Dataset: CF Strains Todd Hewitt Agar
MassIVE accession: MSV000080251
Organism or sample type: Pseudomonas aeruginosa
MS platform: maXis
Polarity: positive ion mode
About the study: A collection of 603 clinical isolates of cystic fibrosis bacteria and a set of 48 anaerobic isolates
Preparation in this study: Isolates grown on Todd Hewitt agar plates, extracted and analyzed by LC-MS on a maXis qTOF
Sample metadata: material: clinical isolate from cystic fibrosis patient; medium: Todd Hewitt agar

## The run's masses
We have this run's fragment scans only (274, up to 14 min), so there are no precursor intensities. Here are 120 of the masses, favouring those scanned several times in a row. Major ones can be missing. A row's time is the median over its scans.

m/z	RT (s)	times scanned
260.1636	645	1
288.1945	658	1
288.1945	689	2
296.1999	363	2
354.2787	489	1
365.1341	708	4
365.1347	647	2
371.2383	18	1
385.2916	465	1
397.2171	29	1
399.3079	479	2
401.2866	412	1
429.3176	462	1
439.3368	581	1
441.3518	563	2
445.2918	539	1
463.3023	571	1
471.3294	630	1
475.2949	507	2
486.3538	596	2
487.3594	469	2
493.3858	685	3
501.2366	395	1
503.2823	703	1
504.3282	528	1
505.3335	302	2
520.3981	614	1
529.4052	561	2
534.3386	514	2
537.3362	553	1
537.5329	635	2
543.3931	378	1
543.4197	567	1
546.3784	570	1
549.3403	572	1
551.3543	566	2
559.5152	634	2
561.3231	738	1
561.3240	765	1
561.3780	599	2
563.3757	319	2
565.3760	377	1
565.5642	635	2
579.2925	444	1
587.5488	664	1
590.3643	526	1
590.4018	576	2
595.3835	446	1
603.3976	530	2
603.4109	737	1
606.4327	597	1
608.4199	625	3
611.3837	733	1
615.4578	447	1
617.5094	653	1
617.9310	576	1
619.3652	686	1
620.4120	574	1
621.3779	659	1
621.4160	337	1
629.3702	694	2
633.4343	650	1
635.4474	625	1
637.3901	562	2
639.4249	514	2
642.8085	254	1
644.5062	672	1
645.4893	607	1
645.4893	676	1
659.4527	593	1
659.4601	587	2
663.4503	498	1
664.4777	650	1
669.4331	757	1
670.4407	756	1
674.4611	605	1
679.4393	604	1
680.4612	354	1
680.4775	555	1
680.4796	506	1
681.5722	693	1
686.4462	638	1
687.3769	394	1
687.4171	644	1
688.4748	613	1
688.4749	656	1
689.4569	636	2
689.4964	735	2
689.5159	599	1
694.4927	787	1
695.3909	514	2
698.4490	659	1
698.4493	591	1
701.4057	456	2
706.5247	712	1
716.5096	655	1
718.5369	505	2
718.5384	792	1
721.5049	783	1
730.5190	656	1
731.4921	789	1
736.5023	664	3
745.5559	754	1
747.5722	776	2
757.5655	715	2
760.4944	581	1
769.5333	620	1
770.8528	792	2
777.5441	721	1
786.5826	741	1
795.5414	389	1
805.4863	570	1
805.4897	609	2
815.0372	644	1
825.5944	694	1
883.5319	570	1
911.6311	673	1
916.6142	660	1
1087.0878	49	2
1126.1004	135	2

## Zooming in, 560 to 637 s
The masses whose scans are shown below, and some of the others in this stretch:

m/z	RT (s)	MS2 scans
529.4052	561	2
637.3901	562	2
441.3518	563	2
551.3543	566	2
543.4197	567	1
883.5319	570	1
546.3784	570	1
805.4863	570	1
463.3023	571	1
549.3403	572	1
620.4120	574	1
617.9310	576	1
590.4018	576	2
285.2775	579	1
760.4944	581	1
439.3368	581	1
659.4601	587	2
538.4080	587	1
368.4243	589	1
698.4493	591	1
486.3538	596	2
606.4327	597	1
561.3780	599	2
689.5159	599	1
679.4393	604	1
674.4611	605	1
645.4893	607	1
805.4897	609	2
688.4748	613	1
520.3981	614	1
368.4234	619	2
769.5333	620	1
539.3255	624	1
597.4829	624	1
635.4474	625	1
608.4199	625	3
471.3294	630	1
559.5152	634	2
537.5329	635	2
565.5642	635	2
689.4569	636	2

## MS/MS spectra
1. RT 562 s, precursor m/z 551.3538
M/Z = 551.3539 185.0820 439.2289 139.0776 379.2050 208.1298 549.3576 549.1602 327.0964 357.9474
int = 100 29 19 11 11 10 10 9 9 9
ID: Tentative composition C29H52NaO8+. A better scan would help confirm this.

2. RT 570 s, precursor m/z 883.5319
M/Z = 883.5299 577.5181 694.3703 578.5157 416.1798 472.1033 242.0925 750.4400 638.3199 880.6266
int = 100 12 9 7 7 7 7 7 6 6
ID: Tentative composition C45H81NaO13P+. Another ion of the same compound would help confirm this.

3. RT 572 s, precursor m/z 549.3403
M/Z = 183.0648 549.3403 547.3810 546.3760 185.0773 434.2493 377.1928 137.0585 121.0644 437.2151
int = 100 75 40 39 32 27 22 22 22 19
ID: Not annotated.

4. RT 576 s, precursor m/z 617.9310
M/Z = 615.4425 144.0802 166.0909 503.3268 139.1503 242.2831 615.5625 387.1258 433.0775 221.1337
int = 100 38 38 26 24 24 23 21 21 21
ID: By mass alone: 144.0802 C10H10N+.

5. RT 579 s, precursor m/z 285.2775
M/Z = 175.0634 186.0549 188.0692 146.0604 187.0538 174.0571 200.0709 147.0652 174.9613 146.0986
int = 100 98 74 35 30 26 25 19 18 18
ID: Unknown.

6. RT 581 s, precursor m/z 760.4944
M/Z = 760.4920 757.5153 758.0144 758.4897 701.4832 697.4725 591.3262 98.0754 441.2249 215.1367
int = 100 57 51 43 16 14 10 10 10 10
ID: No confident match or formula.

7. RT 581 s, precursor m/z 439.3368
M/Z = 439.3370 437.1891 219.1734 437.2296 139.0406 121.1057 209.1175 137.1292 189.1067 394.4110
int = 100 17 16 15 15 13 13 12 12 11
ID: Tentative composition C24H48NaO5+. Another ion of the same compound would help confirm this.

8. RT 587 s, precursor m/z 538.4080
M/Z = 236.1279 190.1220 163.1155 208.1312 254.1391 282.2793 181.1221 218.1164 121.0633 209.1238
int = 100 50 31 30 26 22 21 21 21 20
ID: Tentative composition C31H56NO6+. A better scan would help confirm this.
Peak assignments:
- 121.0633 C8H9O+
- 181.1221 C11H17O2+
- 190.1220 C12H16NO+
- 208.1312 C12H18NO2+
- 218.1164 C13H16NO2+
- 236.1279 C13H18NO3+
- 254.1391 C13H20NO4+
- 282.2793 C18H36NO+

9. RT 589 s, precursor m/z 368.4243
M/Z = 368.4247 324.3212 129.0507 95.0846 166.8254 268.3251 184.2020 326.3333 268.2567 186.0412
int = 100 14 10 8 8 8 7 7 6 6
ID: Tentative composition C25H54N+. A better scan would help confirm this.

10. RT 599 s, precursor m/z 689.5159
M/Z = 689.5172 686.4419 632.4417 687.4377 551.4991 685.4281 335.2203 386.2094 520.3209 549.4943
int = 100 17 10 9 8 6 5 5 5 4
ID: Not annotated.

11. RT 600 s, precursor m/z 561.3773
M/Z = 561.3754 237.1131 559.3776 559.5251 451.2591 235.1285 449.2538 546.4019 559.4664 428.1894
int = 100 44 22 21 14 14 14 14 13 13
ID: Not annotated.

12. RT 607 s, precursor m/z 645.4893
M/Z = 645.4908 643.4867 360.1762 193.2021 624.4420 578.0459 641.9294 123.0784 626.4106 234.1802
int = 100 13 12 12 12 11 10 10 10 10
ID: Tentative composition C34H70NaO9+. Another ion of the same compound would help confirm this.

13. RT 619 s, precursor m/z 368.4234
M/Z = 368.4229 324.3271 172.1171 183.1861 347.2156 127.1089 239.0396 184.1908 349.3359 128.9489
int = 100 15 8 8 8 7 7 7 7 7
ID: Tentative composition C25H54N+. A better scan would help confirm this.

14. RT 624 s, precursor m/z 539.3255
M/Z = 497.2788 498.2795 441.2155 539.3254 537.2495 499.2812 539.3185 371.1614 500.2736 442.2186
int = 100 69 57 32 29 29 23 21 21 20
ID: Ion formula C31H49NaO4P+; adduct and structure open. Another ion of the same compound would help confirm this. Much of the strong signal is not assigned to this ion.

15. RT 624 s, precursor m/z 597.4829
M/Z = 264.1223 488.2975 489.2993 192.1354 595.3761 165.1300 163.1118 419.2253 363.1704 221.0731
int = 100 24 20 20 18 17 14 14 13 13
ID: Tentative composition C34H65N2O6+. Another ion of the same compound would help confirm this.
Peak assignments:
- 163.1118 C11H15O+
- 264.1223 C14H18NO4+

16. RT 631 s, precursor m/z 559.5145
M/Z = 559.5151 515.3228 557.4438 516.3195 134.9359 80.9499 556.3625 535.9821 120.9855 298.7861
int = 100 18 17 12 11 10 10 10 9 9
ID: Tentative composition C34H68N2NaO2+. Another ion of the same compound would help confirm this.

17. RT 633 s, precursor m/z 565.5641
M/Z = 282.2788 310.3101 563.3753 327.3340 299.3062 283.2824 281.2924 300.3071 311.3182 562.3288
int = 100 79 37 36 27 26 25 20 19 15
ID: Tentative composition C36H73N2O2+. Much of the strong signal is not assigned to this ion.

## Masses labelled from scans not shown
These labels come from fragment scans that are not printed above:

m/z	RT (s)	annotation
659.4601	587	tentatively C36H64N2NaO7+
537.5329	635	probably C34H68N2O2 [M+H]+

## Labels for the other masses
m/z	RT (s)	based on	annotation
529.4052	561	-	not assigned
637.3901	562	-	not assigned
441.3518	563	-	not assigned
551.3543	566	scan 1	tentatively C29H52NaO8+
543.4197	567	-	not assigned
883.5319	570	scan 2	tentatively C45H81NaO13P+
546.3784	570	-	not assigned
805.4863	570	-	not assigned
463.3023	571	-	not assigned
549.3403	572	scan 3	not assigned
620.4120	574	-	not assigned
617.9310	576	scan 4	not assigned
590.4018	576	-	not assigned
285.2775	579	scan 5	not assigned
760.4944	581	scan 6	not assigned
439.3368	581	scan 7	tentatively C24H48NaO5+
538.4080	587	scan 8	tentatively C31H56NO6+
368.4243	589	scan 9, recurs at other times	tentatively C25H54N+ (perhaps background, or a peak's tail)
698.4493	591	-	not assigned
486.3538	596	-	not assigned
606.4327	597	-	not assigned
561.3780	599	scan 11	not assigned
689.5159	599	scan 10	not assigned
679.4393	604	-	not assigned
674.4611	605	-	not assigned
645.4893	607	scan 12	tentatively C34H70NaO9+
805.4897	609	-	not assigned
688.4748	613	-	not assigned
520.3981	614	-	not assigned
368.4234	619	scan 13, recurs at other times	tentatively C25H54N+ (perhaps background, or a peak's tail)
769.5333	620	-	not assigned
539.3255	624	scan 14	probably C31H49NaO4P+ (the spectrum may be mixed)
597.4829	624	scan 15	tentatively C34H65N2O6+
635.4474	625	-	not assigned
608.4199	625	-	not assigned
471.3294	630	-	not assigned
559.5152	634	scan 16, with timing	probably [M+Na]+ of the molecule that gives 537.5329 (C34H68N2O2)
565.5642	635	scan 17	tentatively C36H73N2O2+ (the spectrum may be mixed)
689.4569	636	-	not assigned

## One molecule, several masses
- At 635 s, 2 masses probably come from one molecule, C34H68N2O2: 537.5329 [M+H]+ and 559.5152 [M+Na]+.